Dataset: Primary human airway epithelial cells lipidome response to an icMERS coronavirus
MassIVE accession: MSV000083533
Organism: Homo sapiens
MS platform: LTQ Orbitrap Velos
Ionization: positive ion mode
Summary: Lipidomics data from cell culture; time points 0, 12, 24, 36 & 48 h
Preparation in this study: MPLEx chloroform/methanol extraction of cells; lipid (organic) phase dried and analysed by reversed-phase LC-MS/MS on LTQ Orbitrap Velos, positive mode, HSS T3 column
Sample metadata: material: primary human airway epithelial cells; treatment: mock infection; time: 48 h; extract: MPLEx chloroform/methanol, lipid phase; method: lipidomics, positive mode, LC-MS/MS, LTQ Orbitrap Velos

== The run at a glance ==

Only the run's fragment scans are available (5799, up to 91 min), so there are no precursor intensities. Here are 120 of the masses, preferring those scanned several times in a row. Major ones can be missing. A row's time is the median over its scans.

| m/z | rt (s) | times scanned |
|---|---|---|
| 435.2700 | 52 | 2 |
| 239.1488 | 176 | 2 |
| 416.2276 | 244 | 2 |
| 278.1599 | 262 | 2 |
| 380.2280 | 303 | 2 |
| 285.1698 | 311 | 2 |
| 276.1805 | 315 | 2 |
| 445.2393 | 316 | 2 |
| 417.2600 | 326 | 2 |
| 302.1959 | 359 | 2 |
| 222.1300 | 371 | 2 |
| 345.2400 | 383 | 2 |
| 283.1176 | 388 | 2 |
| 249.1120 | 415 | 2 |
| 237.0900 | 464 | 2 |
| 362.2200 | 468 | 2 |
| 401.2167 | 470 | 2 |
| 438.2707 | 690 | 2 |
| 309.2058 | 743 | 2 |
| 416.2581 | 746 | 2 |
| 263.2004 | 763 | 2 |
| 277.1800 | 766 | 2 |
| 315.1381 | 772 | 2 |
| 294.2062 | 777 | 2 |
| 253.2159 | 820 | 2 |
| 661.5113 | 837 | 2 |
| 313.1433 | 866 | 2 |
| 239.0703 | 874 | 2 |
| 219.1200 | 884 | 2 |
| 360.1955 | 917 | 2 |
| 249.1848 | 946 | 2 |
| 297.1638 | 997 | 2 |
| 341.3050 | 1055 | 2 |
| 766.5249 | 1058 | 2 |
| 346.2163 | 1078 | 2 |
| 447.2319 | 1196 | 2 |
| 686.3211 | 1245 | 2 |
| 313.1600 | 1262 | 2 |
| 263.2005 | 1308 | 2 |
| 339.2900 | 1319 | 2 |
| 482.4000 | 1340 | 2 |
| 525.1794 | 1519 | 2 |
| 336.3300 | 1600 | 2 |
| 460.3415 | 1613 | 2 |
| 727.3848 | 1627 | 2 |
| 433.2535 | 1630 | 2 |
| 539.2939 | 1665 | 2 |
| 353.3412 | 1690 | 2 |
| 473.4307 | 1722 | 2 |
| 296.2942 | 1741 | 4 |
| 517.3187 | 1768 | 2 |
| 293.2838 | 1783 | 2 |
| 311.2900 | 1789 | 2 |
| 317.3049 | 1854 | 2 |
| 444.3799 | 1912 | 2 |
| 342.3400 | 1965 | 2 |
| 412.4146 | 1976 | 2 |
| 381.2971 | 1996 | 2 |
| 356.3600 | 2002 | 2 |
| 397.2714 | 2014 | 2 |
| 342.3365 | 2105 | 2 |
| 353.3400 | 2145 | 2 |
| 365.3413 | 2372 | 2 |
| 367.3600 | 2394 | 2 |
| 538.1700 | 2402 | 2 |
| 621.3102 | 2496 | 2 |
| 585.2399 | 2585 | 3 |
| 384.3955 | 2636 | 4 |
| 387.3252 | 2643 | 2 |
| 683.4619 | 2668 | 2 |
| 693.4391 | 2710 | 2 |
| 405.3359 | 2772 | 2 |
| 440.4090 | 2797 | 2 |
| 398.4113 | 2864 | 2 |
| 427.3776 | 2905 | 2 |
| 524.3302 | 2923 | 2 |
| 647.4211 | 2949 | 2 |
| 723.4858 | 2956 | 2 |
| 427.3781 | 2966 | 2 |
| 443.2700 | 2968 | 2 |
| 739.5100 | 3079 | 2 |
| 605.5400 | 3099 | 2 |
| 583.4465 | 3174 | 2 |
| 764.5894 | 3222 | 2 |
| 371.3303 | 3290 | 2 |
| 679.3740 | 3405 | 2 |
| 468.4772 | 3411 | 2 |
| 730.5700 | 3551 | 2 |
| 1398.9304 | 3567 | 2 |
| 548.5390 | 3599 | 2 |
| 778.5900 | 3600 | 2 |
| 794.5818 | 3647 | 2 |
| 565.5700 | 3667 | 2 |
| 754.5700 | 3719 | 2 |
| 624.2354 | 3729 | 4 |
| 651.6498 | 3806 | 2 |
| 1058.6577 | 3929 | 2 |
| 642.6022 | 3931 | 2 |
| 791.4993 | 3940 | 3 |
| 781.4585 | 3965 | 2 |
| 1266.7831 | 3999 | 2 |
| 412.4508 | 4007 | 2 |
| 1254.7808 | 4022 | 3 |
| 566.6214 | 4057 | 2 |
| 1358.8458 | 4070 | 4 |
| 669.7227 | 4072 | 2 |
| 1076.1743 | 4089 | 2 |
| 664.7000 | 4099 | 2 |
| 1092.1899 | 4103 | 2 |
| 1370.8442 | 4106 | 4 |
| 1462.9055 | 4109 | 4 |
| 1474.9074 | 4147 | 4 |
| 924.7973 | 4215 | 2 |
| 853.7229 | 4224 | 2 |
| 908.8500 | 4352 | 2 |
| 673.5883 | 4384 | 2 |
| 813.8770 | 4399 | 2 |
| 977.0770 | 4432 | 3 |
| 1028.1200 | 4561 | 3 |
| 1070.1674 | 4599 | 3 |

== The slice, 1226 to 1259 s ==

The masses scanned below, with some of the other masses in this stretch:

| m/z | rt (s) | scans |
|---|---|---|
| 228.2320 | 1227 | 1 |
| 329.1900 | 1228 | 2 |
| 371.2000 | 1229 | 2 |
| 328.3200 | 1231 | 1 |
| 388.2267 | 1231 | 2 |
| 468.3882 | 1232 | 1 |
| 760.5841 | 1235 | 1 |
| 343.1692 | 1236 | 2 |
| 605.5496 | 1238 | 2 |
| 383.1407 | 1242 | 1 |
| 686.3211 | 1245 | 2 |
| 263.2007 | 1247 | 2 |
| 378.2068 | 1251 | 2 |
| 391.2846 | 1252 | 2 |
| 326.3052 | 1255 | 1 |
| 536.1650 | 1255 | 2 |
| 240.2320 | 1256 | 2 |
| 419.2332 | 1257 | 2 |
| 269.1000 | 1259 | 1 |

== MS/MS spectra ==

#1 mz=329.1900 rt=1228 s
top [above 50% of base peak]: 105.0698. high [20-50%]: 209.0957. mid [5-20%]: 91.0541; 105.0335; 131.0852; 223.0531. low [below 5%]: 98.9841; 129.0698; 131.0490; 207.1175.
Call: Ion C24H25O+, likely [M+H]+ of C24H24O; structure open.
Possible structures for C24H24O [M+H]+ (probability):
- CC(CC(CC(=O)c1ccccc1)c1ccccc1)c1ccccc1 (in silico) (0.15)
- other (0.85)
Annotated peaks:
- 91.0541 C7H7+
- 105.0335 C7H5O+
- 105.0698 C8H9+
- 131.0490 C9H7O+
- 131.0852 C10H11+
- 209.0957 C15H13O+

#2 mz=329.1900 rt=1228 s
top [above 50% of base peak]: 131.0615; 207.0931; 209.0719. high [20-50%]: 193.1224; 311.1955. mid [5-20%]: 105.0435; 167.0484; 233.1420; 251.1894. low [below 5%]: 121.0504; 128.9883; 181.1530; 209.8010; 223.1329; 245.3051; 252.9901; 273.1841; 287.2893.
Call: Tentative composition C24H25O+. This scan alone may not settle the call. Much of the strong signal is not assigned to this ion.

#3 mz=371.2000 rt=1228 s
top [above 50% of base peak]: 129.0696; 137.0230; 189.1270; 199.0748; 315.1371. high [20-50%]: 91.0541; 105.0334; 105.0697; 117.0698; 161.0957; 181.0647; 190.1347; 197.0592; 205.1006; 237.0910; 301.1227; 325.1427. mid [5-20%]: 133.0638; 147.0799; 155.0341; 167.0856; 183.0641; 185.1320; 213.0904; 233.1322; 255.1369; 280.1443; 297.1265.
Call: Neutral losses: C4H8 to 315.1371. Low-mass fragments fit 155.0341 C7H7O4+, 129.0696 C10H9+, 117.0698 C9H9+, 105.0697 C8H9+, 91.0541 C7H7+. Often a marker: 91.0541 (benzyl or tropylium); isomers are possible. Tentative formulas, best first: C18H31N2O4S+ 0.18.

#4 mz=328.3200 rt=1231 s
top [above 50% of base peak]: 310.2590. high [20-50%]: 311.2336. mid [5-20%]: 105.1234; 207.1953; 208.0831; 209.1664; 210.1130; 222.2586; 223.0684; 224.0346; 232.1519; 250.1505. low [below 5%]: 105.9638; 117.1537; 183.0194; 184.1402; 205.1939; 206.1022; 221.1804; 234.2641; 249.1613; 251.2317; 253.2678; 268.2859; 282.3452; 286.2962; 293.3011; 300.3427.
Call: Tentative composition C20H42NO2+. Much of the strong signal is not assigned to this ion.

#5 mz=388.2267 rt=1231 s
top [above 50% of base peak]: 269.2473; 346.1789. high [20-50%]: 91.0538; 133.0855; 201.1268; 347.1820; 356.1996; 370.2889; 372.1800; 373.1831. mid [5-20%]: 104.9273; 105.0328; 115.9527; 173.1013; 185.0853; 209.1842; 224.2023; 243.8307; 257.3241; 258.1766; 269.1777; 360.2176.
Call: Tentative composition C26H30NO2+. This scan alone may not settle the call.

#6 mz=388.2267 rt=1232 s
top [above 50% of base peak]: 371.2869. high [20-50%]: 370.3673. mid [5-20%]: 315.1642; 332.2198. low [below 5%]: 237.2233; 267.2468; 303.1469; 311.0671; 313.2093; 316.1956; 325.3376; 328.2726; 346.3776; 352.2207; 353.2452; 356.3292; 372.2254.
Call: Tentative composition C26H30NO2+. This scan alone may not settle the call. Much of the strong signal is not assigned to this ion.

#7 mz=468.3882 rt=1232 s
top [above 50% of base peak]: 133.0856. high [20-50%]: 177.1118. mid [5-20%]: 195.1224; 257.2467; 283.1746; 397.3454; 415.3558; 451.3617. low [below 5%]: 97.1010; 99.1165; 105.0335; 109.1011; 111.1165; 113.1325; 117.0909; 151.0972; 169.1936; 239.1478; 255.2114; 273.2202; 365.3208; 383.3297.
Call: Tentatively Hexaethylene glycol monododecyl ether, CCCCCCCCCCCCOCCOCCOCCOCCOCCOCCO or a related isomer (C24H50O7, [M+NH4]+).
Possible structures for C24H50O7 [M+NH4]+ (probability):
- Hexaethylene glycol monododecyl ether, CCCCCCCCCCCCOCCOCCOCCOCCOCCOCCO (0.40)
- other (0.60)
Annotated peaks:
- 117.0909 C6H13O2+
- 195.1224 C8H19O5+
- 239.1478 C10H23O6+
- 257.2467 C16H33O2+
- 283.1746 C12H27O7+
- 451.3617 C24H51O7+ (NH3 lost)

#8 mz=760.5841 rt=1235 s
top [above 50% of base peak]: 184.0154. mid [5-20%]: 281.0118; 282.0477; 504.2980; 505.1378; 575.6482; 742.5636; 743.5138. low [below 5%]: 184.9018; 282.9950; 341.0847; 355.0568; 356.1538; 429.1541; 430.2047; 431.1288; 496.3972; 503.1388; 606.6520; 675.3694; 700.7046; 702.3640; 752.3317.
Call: Composition C42H83NO8P+; not identified further.
Annotated peaks:
- 184.0154 C7H7NO3P+
- 575.6482 C41H83+

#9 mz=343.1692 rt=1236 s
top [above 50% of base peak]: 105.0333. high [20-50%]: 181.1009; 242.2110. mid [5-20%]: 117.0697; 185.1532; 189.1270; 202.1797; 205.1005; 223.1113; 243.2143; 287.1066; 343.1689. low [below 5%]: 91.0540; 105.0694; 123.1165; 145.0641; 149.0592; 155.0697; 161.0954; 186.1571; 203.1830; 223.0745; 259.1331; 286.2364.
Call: Tentative composition C24H23O2+. This scan alone may not settle the call.
Annotated peaks:
- 105.0333 C7H5O+
- 117.0697 C9H9+
- 181.1009 C14H13+
- 189.1270 C13H17O+
- 205.1005 C16H13+
- 223.1113 C16H15O+
- 287.1066 C20H15O2+ (C4H8 lost)
- 343.1689 C24H23O2+ precursor

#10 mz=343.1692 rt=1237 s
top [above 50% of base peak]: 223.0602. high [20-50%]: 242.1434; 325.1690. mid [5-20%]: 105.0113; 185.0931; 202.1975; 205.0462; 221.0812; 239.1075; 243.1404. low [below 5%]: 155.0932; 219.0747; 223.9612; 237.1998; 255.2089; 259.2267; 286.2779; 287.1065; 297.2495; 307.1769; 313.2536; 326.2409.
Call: Tentative composition C24H23O2+. This scan alone may not settle the call. Much of the strong signal is not assigned to this ion.

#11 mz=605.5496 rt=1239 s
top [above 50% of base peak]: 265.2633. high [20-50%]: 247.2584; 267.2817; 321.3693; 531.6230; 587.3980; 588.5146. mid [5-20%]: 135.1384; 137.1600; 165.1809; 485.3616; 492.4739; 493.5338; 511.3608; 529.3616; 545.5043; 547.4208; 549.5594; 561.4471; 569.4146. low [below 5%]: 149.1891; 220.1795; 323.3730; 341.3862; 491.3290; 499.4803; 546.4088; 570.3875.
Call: Composition C39H73O4+; not identified further. This scan alone may not settle the call. Much of the strong signal is not assigned to this ion.

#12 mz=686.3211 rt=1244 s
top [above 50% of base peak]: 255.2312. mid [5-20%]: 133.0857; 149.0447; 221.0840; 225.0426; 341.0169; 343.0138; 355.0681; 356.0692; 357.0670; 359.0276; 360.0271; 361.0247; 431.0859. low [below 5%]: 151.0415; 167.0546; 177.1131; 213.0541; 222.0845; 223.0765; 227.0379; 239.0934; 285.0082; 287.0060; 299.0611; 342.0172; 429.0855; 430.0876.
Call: Tentative formulas, best first: C29H52NO17+ 0.46.

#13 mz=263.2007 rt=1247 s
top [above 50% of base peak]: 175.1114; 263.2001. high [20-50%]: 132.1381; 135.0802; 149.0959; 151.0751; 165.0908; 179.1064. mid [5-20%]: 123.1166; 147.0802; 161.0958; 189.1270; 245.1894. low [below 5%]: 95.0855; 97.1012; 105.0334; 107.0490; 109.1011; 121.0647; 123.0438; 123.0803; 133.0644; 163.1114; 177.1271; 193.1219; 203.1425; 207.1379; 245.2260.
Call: Composition C17H27O2+; not identified further.
Annotated peaks:
- 95.0855 C7H11+
- 97.1012 C7H13+
- 107.0490 C7H7O+
- 123.1166 C9H15+
- 133.0644 C9H9O+
- 135.0802 C9H11O+
- 147.0802 C10H11O+
- 149.0959 C10H13O+
- 151.0751 C9H11O2+
- 161.0958 C11H13O+
- 163.1114 C11H15O+
- 165.0908 C10H13O2+ (C7H14 lost)
- 175.1114 C12H15O+ (C5H12O lost)
- 177.1271 C12H17O+ (C5H10O lost)
- 179.1064 C11H15O2+ (C6H12 lost)
- 189.1270 C13H17O+ (C4H10O lost)
- 193.1219 C12H17O2+ (C5H10 lost)
- 203.1425 C14H19O+ (C3H8O lost)
- 207.1379 C13H19O2+ (C4H8 lost)
- 245.1894 C17H25O+ (H2O lost)
- 263.2001 C17H27O2+ precursor

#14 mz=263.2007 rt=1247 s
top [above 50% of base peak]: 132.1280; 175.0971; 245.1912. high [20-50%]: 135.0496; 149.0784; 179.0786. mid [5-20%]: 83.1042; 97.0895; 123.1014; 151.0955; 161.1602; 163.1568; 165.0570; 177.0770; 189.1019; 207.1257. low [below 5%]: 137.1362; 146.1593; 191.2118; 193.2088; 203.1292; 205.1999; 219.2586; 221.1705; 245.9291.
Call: Composition C17H27O2+; not identified further. This scan alone may not settle the call. Much of the strong signal is not assigned to this ion.

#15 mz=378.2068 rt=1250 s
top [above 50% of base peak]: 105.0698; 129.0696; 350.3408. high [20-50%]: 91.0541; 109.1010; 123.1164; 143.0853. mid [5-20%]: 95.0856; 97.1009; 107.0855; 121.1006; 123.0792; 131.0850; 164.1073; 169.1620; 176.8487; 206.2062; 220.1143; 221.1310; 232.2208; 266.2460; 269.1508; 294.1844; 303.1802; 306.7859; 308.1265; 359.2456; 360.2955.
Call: Tentative composition C24H28NO3+. This scan alone may not settle the call.
Annotated peaks:
- 91.0541 C7H7+
- 95.0856 C7H11+
- 97.1009 C7H13+
- 105.0698 C8H9+
- 107.0855 C8H11+
- 109.1010 C8H13+
- 121.1006 C9H13+
- 123.1164 C9H15+
- 129.0696 C10H9+
- 131.0850 C10H11+
- 143.0853 C11H11+
- 164.1073 C10H14NO+
- 294.1844 C20H24NO+ (C4H4O2 lost)
- 308.1265 C19H18NO3+ (C5H10 lost)

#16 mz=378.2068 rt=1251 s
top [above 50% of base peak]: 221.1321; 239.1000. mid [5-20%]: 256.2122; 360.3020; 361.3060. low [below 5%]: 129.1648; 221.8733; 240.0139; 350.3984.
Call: Tentative composition C24H28NO3+. This scan alone may not settle the call. Much of the strong signal is not assigned to this ion.

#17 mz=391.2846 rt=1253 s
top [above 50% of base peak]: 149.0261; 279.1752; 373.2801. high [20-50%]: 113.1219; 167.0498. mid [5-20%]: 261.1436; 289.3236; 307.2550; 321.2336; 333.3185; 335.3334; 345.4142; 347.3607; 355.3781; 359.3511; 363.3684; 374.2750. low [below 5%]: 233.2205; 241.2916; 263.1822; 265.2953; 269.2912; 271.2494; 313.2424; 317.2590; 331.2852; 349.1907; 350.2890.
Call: Tentative composition C24H39O4+. Much of the strong signal is not assigned to this ion.

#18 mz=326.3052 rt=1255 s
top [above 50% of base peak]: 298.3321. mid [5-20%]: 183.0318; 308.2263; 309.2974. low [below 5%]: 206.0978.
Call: Composition C20H40NO2+; not identified further. Much of the strong signal is not assigned to this ion.

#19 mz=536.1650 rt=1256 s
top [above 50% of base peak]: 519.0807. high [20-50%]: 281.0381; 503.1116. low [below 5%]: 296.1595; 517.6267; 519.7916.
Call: Likely siloxane background ion. This scan alone may not settle the call.

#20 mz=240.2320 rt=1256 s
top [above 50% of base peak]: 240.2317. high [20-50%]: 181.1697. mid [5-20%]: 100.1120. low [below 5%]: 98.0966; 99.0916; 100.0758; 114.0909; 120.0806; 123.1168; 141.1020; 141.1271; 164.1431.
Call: Tentative composition C15H30NO+.

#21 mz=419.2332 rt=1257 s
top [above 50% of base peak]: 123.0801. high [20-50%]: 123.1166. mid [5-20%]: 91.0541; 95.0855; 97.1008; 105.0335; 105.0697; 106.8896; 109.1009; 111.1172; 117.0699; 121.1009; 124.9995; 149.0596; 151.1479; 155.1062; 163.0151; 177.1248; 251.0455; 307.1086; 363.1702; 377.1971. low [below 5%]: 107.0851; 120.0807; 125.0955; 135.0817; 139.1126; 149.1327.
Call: Neutral losses: C4H8 to 363.1702. Low-mass fragments fit 151.1479 C11H19+, 123.1166 C9H15+, 121.1009 C9H13+, 117.0699 C9H9+, 111.1172 C8H15+, 109.1009 C8H13+, 105.0697 C8H9+, 97.1008 C7H13+, 95.0855 C7H11+, 91.0541 C7H7+. Tentative formulas, best first: C26H31N2O3+ 0.17.

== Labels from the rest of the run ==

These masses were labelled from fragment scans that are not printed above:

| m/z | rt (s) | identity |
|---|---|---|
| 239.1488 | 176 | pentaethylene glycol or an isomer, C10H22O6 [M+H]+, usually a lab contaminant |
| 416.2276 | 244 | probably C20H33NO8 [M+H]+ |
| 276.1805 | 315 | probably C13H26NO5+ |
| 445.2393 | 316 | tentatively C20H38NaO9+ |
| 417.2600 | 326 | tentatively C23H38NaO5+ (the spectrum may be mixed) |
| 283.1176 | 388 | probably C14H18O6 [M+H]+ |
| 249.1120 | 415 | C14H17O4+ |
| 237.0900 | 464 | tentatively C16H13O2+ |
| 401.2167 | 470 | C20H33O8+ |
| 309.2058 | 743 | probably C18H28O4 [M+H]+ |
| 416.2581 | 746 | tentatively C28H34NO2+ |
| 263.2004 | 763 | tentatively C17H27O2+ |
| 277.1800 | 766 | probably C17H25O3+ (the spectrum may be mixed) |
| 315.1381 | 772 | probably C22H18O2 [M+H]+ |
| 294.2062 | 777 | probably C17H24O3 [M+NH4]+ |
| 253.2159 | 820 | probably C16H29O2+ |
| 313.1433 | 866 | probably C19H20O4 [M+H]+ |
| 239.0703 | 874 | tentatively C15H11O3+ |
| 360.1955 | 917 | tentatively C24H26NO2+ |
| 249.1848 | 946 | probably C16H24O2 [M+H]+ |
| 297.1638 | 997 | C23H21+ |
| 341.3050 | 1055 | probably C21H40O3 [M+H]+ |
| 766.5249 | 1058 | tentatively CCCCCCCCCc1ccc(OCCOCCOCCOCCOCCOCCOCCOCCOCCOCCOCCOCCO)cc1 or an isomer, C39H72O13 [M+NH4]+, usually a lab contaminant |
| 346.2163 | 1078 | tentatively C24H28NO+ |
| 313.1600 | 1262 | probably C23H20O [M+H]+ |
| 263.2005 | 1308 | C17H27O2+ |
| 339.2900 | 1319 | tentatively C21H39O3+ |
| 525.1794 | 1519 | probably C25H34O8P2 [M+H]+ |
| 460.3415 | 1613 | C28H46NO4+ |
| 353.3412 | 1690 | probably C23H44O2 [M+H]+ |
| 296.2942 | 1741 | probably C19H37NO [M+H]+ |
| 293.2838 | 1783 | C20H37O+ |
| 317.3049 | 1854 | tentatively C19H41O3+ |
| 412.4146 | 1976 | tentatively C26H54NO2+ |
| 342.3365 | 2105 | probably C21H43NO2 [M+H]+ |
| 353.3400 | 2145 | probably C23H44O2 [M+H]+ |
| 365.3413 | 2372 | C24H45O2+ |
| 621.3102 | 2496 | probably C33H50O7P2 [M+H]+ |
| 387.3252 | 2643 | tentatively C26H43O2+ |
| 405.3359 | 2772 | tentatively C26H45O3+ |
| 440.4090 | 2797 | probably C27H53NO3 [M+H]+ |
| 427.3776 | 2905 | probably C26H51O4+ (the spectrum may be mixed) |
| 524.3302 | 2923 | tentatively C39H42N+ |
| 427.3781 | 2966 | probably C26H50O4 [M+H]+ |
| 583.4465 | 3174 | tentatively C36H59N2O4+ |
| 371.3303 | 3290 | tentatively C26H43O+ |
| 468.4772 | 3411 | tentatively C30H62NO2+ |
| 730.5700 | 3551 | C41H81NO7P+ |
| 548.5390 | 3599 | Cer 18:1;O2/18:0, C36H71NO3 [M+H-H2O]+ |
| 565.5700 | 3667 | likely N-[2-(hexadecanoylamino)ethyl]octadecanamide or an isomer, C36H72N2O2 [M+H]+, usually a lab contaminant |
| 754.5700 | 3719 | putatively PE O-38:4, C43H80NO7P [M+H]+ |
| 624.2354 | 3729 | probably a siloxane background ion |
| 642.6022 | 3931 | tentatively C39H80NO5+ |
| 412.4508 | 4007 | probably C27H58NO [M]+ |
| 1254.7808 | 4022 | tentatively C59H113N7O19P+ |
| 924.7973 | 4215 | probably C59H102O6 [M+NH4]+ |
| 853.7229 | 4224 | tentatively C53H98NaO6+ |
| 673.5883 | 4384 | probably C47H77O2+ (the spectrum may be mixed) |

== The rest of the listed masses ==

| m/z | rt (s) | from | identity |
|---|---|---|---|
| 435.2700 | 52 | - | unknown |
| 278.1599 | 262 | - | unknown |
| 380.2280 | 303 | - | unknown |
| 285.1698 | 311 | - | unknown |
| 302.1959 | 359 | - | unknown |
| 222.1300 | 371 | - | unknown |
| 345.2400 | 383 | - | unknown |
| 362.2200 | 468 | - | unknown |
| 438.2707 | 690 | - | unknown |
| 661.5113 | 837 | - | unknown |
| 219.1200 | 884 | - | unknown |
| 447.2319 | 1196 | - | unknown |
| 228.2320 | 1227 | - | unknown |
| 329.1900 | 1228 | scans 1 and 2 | probably C24H24O [M+H]+ |
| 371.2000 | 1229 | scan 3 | unknown |
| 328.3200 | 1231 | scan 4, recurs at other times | tentatively C20H42NO2+ (the spectrum may be mixed) (perhaps background, or a peak's tail) |
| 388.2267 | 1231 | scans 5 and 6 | tentatively C26H30NO2+ |
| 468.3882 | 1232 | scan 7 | tentatively Hexaethylene glycol monododecyl ether or an isomer, C24H50O7 [M+NH4]+, usually a lab contaminant |
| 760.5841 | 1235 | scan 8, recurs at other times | C42H83NO8P+ (perhaps background, or a peak's tail) |
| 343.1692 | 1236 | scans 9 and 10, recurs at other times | tentatively C24H23O2+ (perhaps background, or a peak's tail) |
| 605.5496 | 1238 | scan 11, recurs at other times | probably C39H73O4+ (the spectrum may be mixed) (perhaps background, or a peak's tail) |
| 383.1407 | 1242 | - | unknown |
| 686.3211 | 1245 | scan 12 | unknown |
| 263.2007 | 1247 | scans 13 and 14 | C17H27O2+ |
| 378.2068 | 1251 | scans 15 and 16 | tentatively C24H28NO3+ |
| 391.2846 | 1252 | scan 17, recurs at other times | tentatively C24H39O4+ (the spectrum may be mixed) (perhaps background, or a peak's tail) |
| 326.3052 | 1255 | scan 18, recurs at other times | probably C20H40NO2+ (the spectrum may be mixed) (perhaps background, or a peak's tail) |
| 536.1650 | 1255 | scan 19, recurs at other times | probably a siloxane background ion (perhaps background, or a peak's tail) |
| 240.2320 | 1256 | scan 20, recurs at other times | tentatively C15H30NO+ (perhaps background, or a peak's tail) |
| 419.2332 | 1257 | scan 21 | unknown |
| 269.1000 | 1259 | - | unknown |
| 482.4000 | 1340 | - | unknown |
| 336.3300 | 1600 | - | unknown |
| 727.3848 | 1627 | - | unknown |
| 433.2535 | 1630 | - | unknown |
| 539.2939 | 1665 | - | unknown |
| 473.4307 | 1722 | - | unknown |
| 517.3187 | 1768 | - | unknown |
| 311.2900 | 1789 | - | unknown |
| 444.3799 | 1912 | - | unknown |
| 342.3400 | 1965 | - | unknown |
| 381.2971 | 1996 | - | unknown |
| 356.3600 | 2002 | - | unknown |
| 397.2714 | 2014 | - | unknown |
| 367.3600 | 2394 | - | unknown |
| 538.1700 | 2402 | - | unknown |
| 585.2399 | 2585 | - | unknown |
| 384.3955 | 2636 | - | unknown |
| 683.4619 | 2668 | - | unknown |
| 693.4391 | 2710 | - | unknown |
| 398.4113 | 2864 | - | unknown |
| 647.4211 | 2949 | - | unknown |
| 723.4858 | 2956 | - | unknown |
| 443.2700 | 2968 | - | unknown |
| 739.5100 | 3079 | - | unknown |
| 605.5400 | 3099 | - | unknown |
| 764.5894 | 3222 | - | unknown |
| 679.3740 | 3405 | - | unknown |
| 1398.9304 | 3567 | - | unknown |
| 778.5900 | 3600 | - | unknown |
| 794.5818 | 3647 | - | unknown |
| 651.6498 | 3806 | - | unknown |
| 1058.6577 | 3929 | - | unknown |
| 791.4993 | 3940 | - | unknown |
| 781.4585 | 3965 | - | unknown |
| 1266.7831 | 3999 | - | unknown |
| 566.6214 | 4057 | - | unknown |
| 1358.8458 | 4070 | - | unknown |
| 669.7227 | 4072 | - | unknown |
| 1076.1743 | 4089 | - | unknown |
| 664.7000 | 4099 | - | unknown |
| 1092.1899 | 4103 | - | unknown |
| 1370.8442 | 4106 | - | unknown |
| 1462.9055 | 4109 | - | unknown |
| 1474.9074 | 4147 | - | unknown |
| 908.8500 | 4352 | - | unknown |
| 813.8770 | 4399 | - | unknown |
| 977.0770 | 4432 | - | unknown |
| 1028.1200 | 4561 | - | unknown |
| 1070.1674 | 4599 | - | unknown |